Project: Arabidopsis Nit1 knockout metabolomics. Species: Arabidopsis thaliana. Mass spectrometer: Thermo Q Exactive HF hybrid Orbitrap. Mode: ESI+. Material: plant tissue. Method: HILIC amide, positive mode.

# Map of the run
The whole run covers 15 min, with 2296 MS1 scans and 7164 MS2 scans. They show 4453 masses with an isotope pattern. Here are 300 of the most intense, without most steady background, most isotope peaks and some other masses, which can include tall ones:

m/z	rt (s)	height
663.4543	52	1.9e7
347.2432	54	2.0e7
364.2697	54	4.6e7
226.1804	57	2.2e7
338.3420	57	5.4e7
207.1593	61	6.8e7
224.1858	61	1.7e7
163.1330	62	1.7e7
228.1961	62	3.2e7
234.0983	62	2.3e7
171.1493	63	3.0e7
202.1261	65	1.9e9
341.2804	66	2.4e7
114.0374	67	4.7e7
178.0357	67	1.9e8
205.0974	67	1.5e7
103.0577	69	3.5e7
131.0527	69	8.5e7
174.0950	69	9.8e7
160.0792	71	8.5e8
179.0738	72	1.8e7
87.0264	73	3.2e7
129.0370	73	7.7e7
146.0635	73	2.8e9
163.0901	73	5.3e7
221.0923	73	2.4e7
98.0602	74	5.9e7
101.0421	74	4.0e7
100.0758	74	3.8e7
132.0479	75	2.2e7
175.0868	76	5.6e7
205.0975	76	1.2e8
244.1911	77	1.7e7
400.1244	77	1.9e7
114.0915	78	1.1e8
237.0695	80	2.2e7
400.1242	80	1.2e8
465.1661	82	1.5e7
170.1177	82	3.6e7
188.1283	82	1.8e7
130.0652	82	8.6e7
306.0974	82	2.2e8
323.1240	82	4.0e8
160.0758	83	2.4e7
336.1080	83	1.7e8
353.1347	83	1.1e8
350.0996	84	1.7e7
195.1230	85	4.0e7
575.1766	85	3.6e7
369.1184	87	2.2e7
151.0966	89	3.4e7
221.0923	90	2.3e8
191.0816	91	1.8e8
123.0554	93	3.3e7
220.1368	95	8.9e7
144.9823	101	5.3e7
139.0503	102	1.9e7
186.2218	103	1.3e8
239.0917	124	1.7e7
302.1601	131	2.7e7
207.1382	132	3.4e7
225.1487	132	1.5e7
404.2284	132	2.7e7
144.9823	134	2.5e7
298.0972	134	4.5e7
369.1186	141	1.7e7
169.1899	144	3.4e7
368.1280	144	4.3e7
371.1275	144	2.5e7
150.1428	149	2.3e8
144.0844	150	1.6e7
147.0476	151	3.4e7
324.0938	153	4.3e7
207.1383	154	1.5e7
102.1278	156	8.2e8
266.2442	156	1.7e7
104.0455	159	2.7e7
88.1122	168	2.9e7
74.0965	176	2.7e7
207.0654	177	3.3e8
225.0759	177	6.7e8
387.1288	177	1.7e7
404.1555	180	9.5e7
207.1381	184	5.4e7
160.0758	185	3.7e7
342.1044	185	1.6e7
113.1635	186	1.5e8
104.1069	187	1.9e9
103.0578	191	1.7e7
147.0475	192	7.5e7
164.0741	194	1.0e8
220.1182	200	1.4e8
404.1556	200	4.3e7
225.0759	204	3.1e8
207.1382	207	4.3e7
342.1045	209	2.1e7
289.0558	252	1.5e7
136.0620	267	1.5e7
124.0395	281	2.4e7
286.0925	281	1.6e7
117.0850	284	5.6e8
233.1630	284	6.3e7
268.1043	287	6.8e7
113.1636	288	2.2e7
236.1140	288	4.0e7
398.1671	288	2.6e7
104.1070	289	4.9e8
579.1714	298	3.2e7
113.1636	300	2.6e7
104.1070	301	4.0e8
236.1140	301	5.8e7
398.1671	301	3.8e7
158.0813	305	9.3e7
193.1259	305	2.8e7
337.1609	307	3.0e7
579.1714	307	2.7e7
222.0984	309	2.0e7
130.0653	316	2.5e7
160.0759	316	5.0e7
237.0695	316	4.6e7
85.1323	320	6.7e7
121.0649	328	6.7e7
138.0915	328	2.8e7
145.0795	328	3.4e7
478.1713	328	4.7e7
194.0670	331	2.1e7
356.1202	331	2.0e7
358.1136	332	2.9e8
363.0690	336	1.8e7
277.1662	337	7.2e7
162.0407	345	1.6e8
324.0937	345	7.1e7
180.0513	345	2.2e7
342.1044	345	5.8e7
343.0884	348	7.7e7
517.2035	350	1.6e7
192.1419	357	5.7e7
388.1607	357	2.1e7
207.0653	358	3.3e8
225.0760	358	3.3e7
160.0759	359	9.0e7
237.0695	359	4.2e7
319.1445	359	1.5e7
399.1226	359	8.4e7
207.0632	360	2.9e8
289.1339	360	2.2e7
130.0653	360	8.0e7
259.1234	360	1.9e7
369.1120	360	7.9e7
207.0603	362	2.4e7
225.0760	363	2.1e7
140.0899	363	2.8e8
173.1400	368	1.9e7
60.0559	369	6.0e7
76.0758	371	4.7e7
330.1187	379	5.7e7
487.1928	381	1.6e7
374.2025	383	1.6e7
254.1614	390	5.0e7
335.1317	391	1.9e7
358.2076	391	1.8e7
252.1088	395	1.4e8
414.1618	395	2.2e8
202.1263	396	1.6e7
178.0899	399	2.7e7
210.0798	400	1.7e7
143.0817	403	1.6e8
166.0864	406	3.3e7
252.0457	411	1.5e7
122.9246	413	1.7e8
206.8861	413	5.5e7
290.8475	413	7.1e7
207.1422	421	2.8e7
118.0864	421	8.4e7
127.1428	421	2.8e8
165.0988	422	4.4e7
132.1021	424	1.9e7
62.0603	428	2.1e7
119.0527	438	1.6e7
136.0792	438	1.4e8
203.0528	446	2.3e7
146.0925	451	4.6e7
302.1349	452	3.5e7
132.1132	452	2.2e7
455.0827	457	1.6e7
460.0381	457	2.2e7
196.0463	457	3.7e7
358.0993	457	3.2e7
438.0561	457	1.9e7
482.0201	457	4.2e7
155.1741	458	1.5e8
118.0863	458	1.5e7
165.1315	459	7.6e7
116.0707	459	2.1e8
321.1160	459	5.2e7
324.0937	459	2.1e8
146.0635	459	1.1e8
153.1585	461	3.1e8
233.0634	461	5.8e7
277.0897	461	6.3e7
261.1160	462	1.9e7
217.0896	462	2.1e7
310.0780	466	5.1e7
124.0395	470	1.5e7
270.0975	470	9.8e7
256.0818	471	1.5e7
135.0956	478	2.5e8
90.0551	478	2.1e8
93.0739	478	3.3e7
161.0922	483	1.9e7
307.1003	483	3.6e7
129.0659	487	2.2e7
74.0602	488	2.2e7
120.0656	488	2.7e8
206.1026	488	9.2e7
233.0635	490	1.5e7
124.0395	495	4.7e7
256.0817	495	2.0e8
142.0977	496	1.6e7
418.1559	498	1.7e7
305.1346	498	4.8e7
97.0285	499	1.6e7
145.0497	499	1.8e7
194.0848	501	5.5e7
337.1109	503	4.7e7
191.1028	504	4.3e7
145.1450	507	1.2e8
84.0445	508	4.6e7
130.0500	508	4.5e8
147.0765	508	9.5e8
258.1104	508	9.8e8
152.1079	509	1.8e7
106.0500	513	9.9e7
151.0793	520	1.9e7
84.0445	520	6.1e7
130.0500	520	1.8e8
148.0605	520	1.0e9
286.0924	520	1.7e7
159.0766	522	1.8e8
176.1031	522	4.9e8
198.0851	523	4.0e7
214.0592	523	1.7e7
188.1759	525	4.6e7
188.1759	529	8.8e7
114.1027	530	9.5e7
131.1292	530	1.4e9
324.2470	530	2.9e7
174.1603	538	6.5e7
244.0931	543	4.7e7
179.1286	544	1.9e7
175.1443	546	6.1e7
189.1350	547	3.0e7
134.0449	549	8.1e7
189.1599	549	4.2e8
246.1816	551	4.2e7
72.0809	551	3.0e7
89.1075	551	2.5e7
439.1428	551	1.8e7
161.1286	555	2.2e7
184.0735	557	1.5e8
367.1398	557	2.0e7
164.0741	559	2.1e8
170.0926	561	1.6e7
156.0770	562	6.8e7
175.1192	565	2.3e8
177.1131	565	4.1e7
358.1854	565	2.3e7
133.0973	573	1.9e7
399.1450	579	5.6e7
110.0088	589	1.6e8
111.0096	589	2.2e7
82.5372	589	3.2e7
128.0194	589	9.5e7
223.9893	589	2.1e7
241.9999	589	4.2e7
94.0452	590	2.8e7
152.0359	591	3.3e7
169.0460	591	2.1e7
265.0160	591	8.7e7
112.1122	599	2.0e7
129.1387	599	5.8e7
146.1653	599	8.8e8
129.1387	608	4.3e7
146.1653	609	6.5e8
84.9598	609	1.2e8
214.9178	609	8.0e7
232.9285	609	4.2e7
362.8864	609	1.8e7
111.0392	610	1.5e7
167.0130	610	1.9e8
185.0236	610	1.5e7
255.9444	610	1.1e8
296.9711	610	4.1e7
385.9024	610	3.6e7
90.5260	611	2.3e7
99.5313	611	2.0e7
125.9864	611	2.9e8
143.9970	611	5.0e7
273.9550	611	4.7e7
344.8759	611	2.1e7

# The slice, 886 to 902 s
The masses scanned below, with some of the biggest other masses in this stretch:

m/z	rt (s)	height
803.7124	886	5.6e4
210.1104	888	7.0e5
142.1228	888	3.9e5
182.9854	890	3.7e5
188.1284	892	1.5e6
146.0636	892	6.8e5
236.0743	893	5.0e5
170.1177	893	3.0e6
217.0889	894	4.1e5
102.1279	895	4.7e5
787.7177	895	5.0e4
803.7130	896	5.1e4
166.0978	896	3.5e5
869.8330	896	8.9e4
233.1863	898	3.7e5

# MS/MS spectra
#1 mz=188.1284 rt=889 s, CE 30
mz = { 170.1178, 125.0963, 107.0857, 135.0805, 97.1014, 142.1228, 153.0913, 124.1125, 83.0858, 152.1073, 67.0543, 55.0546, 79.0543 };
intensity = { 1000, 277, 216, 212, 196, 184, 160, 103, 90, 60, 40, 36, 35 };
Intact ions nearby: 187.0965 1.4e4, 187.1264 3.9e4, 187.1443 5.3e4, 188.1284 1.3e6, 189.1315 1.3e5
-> Likely formula C9H17NO3 ([M+H]+, ion C9H18NO3+). (p = 0.98).
Candidates for C9H17NO3 [M+H]+, with the chance of each:
  9-amino-9-oxononanoic acid, NC(=O)CCCCCCCC(=O)O, p=0.33
  8-amino-7-oxononanoic acid, CC(N)C(=O)CCCCCC(=O)O, p=0.07
  8-amino-2-methyl-8-oxooctanoic acid, CC(CCCCCC(N)=O)C(=O)O, p=0.05
  other, p=0.55
Fragment ions:
  67.0543: C5H7+
  83.0858: C6H11+
  97.1014: C7H13+ loss of C2H5NO3
  107.0857: C8H11+
  124.1125: C8H14N+ loss of CH2O2 + H2O
  125.0963: C8H13O+ loss of CH5NO2
  135.0805: C9H11O+ loss of 2 H2O + NH3
  142.1228: C8H16NO+ loss of CH2O2
  152.1073: C9H14NO+ loss of 2 H2O
  153.0913: C9H13O2+ loss of H2O + NH3
  170.1178: C9H16NO2+ loss of H2O

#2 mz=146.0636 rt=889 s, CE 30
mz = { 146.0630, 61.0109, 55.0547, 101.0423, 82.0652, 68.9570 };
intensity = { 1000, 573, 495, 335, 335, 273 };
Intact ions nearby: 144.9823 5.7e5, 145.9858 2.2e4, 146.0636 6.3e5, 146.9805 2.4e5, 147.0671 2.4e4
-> The ion is C6H12NOS+. (p = 1.00).
Fragment ions:
  55.0547: C4H7+ loss of C2H5NOS
  61.0109: C2H5S+ loss of C4H7NO
  82.0652: C5H8N+ loss of CH4OS
  101.0423: C5H9S+ loss of CH3NO
  146.0630: C6H12NOS+ precursor

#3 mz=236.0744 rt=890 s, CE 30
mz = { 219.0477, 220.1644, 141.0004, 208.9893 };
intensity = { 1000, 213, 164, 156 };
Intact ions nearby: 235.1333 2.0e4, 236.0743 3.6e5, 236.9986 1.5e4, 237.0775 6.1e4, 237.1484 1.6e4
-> The ion is C12H14NO2S+. (p = 0.92).
Fragment ions:
  141.0004: C6H5O2S+ loss of C6H9N
  219.0477: C12H11O2S+ loss of NH3

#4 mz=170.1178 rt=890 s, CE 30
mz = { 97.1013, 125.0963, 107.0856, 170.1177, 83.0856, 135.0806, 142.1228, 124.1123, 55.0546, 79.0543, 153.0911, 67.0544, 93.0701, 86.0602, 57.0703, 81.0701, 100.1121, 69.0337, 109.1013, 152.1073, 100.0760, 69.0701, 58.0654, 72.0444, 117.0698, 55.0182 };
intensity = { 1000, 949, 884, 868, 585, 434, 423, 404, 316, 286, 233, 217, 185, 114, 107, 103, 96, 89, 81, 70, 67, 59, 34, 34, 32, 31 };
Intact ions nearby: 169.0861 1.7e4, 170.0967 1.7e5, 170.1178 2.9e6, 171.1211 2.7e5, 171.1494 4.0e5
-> The ion is C9H16NO2+. (p = 1.00).
Fragment ions:
  55.0546: C4H7+
  57.0703: C4H9+
  67.0544: C5H7+
  69.0337: C4H5O+
  69.0701: C5H9+
  79.0543: C6H7+ loss of C3H9NO2
  81.0701: C6H9+ loss of C3H7NO2
  83.0856: C6H11+ loss of C3H5NO2
  86.0602: C4H8NO+ loss of C5H8O
  93.0701: C7H9+ loss of C2H7NO2
  97.1013: C7H13+ loss of C2H3NO2
  100.0760: C5H10NO+ loss of C4H6O
  100.1121: C6H14N+ loss of C3H2O2
  107.0856: C8H11+ loss of CH5NO2
  109.1013: C8H13+ loss of CH3NO2
  124.1123: C8H14N+ loss of CH2O2
  125.0963: C8H13O+ loss of CH3NO
  135.0806: C9H11O+ loss of H2O + NH3
  142.1228: C8H16NO+ loss of CO
  152.1073: C9H14NO+ loss of H2O
  153.0911: C9H13O2+ loss of NH3
  170.1177: C9H16NO2+ precursor

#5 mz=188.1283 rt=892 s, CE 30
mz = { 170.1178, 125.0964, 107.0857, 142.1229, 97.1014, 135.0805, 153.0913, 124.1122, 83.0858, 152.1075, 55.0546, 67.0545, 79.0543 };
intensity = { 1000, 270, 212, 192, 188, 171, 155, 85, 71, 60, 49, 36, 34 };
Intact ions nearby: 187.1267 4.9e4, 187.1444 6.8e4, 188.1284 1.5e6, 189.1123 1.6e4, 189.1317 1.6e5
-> Likely formula C9H17NO3 ([M+H]+, ion C9H18NO3+). (p = 0.98).
Candidates for C9H17NO3 [M+H]+, with the chance of each:
  9-amino-9-oxononanoic acid, NC(=O)CCCCCCCC(=O)O, p=0.33
  8-amino-7-oxononanoic acid, CC(N)C(=O)CCCCCC(=O)O, p=0.07
  8-amino-2-methyl-8-oxooctanoic acid, CC(CCCCCC(N)=O)C(=O)O, p=0.05
  other, p=0.55
Fragment ions:
  55.0546: C4H7+
  83.0858: C6H11+
  97.1014: C7H13+ loss of C2H5NO3
  107.0857: C8H11+
  124.1122: C8H14N+ loss of CH2O2 + H2O
  125.0964: C8H13O+ loss of CH5NO2
  135.0805: C9H11O+ loss of 2 H2O + NH3
  142.1229: C8H16NO+ loss of CH2O2
  152.1075: C9H14NO+ loss of 2 H2O
  153.0913: C9H13O2+ loss of H2O + NH3
  170.1178: C9H16NO2+ loss of H2O

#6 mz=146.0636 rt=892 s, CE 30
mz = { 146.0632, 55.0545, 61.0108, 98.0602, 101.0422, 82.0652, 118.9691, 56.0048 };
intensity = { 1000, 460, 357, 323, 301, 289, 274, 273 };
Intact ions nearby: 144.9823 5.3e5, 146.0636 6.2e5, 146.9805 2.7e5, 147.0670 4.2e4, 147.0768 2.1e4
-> The ion is C6H12NOS+. (p = 1.00).
Fragment ions:
  55.0545: C4H7+ loss of C2H5NOS
  61.0108: C2H5S+ loss of C4H7NO
  82.0652: C5H8N+ loss of CH4OS
  98.0602: C5H8NO+ loss of CH4S
  101.0422: C5H9S+ loss of CH3NO
  146.0632: C6H12NOS+ precursor

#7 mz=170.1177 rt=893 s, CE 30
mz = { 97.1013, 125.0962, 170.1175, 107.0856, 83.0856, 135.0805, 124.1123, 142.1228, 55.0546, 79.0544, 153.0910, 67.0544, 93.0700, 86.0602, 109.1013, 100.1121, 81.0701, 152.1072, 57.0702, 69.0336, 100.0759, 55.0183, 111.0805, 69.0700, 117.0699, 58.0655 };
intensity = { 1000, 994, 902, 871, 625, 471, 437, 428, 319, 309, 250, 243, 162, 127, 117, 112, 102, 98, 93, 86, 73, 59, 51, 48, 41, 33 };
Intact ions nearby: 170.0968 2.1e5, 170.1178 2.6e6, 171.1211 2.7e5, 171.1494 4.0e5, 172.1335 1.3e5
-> The ion is C9H16NO2+. (p = 1.00).
Fragment ions:
  55.0183: C3H3O+
  55.0546: C4H7+
  57.0702: C4H9+
  67.0544: C5H7+
  69.0336: C4H5O+
  69.0700: C5H9+
  79.0544: C6H7+ loss of C3H9NO2
  81.0701: C6H9+ loss of C3H7NO2
  83.0856: C6H11+ loss of C3H5NO2
  86.0602: C4H8NO+ loss of C5H8O
  93.0700: C7H9+ loss of C2H7NO2
  97.1013: C7H13+ loss of C2H3NO2
  100.0759: C5H10NO+ loss of C4H6O
  100.1121: C6H14N+ loss of C3H2O2
  107.0856: C8H11+ loss of CH5NO2
  109.1013: C8H13+ loss of CH3NO2
  111.0805: C7H11O+ loss of C2H5NO
  117.0699: C9H9+ loss of 2 H2O + NH3
  124.1123: C8H14N+ loss of CH2O2
  125.0962: C8H13O+ loss of CH3NO
  135.0805: C9H11O+ loss of H2O + NH3
  142.1228: C8H16NO+ loss of CO
  152.1072: C9H14NO+ loss of H2O
  153.0910: C9H13O2+ loss of NH3
  170.1175: C9H16NO2+ precursor

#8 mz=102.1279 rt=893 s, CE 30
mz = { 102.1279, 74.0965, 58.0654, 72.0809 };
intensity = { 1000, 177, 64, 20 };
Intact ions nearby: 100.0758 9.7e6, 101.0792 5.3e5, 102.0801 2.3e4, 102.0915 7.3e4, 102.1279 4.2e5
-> Likely formula C6H15N ([M+H]+, ion C6H16N+). (p = 0.92).
Candidates for C6H15N [M+H]+, with the chance of each:
  Triethylamine, CCN(CC)CC, p=0.45
  other, p=0.55
Fragment ions:
  58.0654: C3H8N+ loss of C3H8
  72.0809: C4H10N+ loss of C2H6
  74.0965: C4H12N+ loss of C2H4
  102.1279: C6H16N+ precursor

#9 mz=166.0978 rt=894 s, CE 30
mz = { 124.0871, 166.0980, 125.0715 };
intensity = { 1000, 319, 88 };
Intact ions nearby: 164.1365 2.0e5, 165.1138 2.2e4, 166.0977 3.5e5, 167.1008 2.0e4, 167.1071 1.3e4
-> Likely formula C8H11N3O ([M+H]+, ion C8H12N3O+). (p = 0.98).
Fragment ions:
  124.0871: C6H10N3+ loss of C2H2O
  125.0715: C6H9N2O+ loss of C2H3N
  166.0980: C8H12N3O+ precursor

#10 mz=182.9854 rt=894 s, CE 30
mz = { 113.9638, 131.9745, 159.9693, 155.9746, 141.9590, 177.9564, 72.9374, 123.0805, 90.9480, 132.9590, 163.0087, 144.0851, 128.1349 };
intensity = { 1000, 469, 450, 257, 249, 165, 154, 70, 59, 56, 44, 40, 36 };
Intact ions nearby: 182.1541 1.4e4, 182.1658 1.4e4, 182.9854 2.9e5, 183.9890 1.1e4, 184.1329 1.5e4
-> Likely inorganic or metal-containing ion. (p = 0.80)

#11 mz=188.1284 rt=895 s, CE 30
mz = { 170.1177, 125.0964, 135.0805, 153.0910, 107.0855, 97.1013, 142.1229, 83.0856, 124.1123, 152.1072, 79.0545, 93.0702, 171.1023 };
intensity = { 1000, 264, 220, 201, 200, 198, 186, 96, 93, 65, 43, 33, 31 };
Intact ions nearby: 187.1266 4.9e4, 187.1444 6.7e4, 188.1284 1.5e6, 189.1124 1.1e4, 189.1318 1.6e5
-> Likely formula C9H17NO3 ([M+H]+, ion C9H18NO3+). (p = 0.98).
Candidates for C9H17NO3 [M+H]+, with the chance of each:
  9-amino-9-oxononanoic acid, NC(=O)CCCCCCCC(=O)O, p=0.33
  8-amino-7-oxononanoic acid, CC(N)C(=O)CCCCCC(=O)O, p=0.07
  8-amino-2-methyl-8-oxooctanoic acid, CC(CCCCCC(N)=O)C(=O)O, p=0.05
  other, p=0.55
Fragment ions:
  79.0545: C6H7+
  83.0856: C6H11+
  97.1013: C7H13+ loss of C2H5NO3
  107.0855: C8H11+
  124.1123: C8H14N+ loss of CH2O2 + H2O
  125.0964: C8H13O+ loss of CH5NO2
  135.0805: C9H11O+ loss of 2 H2O + NH3
  142.1229: C8H16NO+ loss of CH2O2
  152.1072: C9H14NO+ loss of 2 H2O
  153.0910: C9H13O2+ loss of H2O + NH3
  170.1177: C9H16NO2+ loss of H2O

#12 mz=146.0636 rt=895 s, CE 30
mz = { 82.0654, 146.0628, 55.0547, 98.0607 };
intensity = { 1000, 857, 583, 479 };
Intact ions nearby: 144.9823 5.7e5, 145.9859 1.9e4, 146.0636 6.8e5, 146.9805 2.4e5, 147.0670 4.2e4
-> Likely formula C6H11NOS ([M+H]+, ion C6H12NOS+). (p = 0.83).
Candidates for C6H11NOS [M+H]+, with the chance of each:
  CC(CCC#N)S(C)=O (in silico), p=0.10
  5-methylsulfinylpentyl nitrile, C[S+]([O-])CCCCC#N, p=0.04
  other, p=0.86
Fragment ions:
  55.0547: C4H7+ loss of C2H5NOS
  82.0654: C5H8N+ loss of CH4OS
  98.0607: C5H8NO+ loss of CH4S
  146.0628: C6H12NOS+ precursor

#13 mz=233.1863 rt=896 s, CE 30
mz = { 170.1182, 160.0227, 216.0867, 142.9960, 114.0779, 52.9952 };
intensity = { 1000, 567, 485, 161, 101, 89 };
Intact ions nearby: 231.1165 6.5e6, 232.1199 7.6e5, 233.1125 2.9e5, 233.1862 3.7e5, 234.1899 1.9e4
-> Ion formula probably C11H25N2O3+. Much of the strong signal is not assigned to this ion.

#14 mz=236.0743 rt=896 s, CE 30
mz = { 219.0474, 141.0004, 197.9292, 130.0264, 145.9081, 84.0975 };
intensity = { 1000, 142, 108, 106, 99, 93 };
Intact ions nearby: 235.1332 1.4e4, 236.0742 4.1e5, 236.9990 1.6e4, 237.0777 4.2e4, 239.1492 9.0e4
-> Ion formula probably C12H14NO2S+. (p = 0.85).
Fragment ions:
  141.0004: C6H5O2S+ loss of C6H9N
  219.0474: C12H11O2S+ loss of NH3

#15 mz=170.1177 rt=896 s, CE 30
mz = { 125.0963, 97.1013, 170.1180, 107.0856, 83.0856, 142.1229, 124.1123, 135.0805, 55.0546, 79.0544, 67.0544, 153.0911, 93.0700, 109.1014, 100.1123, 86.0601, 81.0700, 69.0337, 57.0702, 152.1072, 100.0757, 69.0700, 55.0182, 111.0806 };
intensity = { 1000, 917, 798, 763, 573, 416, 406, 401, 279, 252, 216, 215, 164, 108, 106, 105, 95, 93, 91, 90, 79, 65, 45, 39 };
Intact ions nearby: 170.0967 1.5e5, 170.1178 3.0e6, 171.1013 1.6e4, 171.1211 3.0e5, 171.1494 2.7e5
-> The ion is C9H16NO2+. (p = 1.00).
Fragment ions:
  55.0182: C3H3O+
  55.0546: C4H7+
  57.0702: C4H9+
  67.0544: C5H7+
  69.0337: C4H5O+
  69.0700: C5H9+
  79.0544: C6H7+ loss of C3H9NO2
  81.0700: C6H9+ loss of C3H7NO2
  83.0856: C6H11+ loss of C3H5NO2
  86.0601: C4H8NO+ loss of C5H8O
  93.0700: C7H9+ loss of C2H7NO2
  97.1013: C7H13+ loss of C2H3NO2
  100.0757: C5H10NO+ loss of C4H6O
  100.1123: C6H14N+ loss of C3H2O2
  107.0856: C8H11+ loss of CH5NO2
  109.1014: C8H13+ loss of CH3NO2
  124.1123: C8H14N+ loss of CH2O2
  125.0963: C8H13O+ loss of CH3NO
  135.0805: C9H11O+ loss of H2O + NH3
  142.1229: C8H16NO+ loss of CO
  152.1072: C9H14NO+ loss of H2O
  153.0911: C9H13O2+ loss of NH3
  170.1180: C9H16NO2+ precursor

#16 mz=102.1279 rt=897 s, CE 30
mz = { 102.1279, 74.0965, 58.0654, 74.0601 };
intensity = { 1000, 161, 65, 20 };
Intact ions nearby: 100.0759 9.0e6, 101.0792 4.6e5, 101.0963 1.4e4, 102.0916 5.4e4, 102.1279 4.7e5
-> Likely formula C6H15N ([M+H]+, ion C6H16N+). (p = 0.83). Likely class: Organonitrogen compounds.
Candidates for C6H15N [M+H]+, with the chance of each:
  Triethylamine, CCN(CC)CC, p=0.41
  hexylamine, CCCCCCN, p=0.20
  other, p=0.39
Fragment ions:
  58.0654: C3H8N+ loss of C3H8
  74.0965: C4H12N+ loss of C2H4
  102.1279: C6H16N+ precursor

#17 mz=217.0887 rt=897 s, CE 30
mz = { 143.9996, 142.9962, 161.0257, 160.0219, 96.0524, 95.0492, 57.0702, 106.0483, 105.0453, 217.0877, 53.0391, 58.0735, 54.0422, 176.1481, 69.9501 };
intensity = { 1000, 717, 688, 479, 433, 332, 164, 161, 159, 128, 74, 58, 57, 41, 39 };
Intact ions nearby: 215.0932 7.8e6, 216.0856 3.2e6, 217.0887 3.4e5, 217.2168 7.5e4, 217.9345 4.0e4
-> Probably not a sample metabolite as such: magnesium adduct ion, MgC4H16N3O4Na+. (p = 0.55)

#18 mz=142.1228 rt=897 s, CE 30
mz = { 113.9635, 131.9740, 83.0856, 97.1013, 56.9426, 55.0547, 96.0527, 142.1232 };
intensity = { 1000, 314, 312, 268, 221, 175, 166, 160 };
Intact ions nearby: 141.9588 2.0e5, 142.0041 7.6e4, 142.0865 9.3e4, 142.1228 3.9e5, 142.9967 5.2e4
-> The ion is C8H16NO+. A better scan would help confirm this. Much of the strong signal is not assigned to this ion.

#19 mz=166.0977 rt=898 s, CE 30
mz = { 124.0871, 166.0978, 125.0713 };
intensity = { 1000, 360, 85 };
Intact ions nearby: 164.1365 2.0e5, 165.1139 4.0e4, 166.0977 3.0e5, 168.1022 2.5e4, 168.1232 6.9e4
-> Likely formula C8H11N3O ([M+H]+, ion C8H12N3O+). (p = 0.98). Likely class: Organonitrogen compounds.
Fragment ions:
  124.0871: C6H10N3+ loss of C2H2O
  125.0713: C6H9N2O+ loss of C2H3N
  166.0978: C8H12N3O+ precursor

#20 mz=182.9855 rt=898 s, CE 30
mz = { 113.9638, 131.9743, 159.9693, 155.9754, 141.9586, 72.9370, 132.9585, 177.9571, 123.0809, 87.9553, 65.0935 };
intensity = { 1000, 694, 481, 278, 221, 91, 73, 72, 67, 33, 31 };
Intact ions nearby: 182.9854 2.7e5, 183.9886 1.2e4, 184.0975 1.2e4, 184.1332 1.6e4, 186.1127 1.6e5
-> Likely inorganic or metal-containing ion. (p = 0.80)

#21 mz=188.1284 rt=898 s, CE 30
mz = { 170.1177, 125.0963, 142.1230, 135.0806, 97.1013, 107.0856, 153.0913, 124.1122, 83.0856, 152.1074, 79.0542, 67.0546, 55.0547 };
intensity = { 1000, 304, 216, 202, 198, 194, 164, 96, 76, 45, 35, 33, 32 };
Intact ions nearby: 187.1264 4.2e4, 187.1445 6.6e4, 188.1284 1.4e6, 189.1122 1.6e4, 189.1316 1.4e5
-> Likely formula C9H17NO3 ([M+H]+, ion C9H18NO3+). (p = 0.98).
Candidates for C9H17NO3 [M+H]+, with the chance of each:
  9-amino-9-oxononanoic acid, NC(=O)CCCCCCCC(=O)O, p=0.33
  8-amino-7-oxononanoic acid, CC(N)C(=O)CCCCCC(=O)O, p=0.07
  8-amino-2-methyl-8-oxooctanoic acid, CC(CCCCCC(N)=O)C(=O)O, p=0.05
  other, p=0.55
Fragment ions:
  83.0856: C6H11+
  97.1013: C7H13+ loss of C2H5NO3
  107.0856: C8H11+
  124.1122: C8H14N+ loss of CH2O2 + H2O
  125.0963: C8H13O+ loss of CH5NO2
  135.0806: C9H11O+ loss of 2 H2O + NH3
  142.1230: C8H16NO+ loss of CH2O2
  152.1074: C9H14NO+ loss of 2 H2O
  153.0913: C9H13O2+ loss of H2O + NH3
  170.1177: C9H16NO2+ loss of H2O

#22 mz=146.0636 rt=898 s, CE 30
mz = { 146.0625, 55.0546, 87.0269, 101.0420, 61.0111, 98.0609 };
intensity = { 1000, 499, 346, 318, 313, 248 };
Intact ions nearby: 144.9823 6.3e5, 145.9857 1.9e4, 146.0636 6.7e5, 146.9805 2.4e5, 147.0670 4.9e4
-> The ion is C6H12NOS+. (p = 0.98).
Fragment ions:
  55.0546: C4H7+ loss of C2H5NOS
  61.0111: C2H5S+ loss of C4H7NO
  87.0269: C4H7S+ loss of C2H5NO
  98.0609: C5H8NO+ loss of CH4S
  101.0420: C5H9S+ loss of CH3NO
  146.0625: C6H12NOS+ precursor

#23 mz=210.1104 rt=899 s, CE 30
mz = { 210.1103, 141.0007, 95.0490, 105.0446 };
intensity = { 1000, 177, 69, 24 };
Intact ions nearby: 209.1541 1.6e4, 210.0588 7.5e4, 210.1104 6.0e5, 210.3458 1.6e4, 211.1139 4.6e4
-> The ion is C9H17NNaO3+. This ion alone may not settle the call.

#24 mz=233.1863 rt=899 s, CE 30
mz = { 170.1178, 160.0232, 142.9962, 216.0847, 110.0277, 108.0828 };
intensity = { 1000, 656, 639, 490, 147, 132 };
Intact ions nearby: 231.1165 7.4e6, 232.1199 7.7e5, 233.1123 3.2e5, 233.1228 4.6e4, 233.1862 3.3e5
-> Ion formula probably C11H25N2O3+. Much of the strong signal is not assigned to this ion. The spectrum may be mixed.

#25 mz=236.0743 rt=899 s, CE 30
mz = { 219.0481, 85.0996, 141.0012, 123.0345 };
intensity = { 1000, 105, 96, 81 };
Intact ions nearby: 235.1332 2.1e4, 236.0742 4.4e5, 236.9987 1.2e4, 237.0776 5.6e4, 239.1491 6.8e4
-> The ion is C12H14NO2S+. (p = 0.92).
Fragment ions:
  141.0012: C6H5O2S+ loss of C6H9N
  219.0481: C12H11O2S+ loss of NH3

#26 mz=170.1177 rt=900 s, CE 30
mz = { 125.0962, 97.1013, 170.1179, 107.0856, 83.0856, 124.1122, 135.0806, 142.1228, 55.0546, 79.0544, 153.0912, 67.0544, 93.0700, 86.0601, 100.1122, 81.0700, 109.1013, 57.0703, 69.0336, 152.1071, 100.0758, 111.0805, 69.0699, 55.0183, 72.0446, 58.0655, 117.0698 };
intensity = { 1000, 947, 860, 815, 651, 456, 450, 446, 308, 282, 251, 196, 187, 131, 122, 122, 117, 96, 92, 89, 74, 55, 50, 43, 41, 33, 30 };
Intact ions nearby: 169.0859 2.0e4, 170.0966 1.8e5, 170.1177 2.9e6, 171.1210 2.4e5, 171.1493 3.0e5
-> The ion is C9H16NO2+. (p = 1.00).
Fragment ions:
  55.0183: C3H3O+
  55.0546: C4H7+
  57.0703: C4H9+
  67.0544: C5H7+
  69.0336: C4H5O+
  69.0699: C5H9+
  72.0446: C3H6NO+ loss of C6H10O
  79.0544: C6H7+ loss of C3H9NO2
  81.0700: C6H9+ loss of C3H7NO2
  83.0856: C6H11+ loss of C3H5NO2
  86.0601: C4H8NO+ loss of C5H8O
  93.0700: C7H9+ loss of C2H7NO2
  97.1013: C7H13+ loss of C2H3NO2
  100.0758: C5H10NO+ loss of C4H6O
  100.1122: C6H14N+ loss of C3H2O2
  107.0856: C8H11+ loss of CH5NO2
  109.1013: C8H13+ loss of CH3NO2
  111.0805: C7H11O+ loss of C2H5NO
  124.1122: C8H14N+ loss of CH2O2
  125.0962: C8H13O+ loss of CH3NO
  135.0806: C9H11O+ loss of H2O + NH3
  142.1228: C8H16NO+ loss of CO
  152.1071: C9H14NO+ loss of H2O
  153.0912: C9H13O2+ loss of NH3
  170.1179: C9H16NO2+ precursor

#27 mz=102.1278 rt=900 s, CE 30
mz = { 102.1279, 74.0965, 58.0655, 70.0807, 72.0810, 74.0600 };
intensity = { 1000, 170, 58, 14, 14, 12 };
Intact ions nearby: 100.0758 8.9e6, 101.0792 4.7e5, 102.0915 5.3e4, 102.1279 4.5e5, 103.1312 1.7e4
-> Likely formula C6H15N ([M+H]+, ion C6H16N+). (p = 0.91).
Candidates for C6H15N [M+H]+, with the chance of each:
  Triethylamine, CCN(CC)CC, p=0.45
  other, p=0.55
Fragment ions:
  58.0655: C3H8N+ loss of C3H8
  72.0810: C4H10N+ loss of C2H6
  74.0965: C4H12N+ loss of C2H4
  102.1279: C6H16N+ precursor

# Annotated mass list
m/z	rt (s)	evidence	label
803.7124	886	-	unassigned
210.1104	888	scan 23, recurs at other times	probably C9H17NNaO3+ (perhaps background, or a peak's tail)
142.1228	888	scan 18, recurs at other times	probably C8H16NO+ (the spectrum may be mixed) (perhaps background, or a peak's tail)
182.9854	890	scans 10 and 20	probably an inorganic or metal-containing ion
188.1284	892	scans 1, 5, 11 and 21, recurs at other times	probably C9H17NO3 [M+H]+ (perhaps background, or a peak's tail)
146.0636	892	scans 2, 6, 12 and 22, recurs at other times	probably C6H11NOS [M+H]+ (perhaps background, or a peak's tail)
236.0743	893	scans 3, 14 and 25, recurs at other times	C12H14NO2S+ (perhaps background, or a peak's tail)
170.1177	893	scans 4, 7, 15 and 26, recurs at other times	C9H16NO2+ (perhaps background, or a peak's tail)
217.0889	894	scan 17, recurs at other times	probably a magnesium adduct ion (perhaps background, or a peak's tail)
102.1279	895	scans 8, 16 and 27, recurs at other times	probably C6H15N [M+H]+ (perhaps background, or a peak's tail)
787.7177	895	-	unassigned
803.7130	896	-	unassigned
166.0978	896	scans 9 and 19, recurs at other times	probably C8H11N3O [M+H]+ (perhaps background, or a peak's tail)
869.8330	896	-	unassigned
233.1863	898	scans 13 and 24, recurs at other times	tentatively C11H25N2O3+ (the spectrum may be mixed) (perhaps background, or a peak's tail)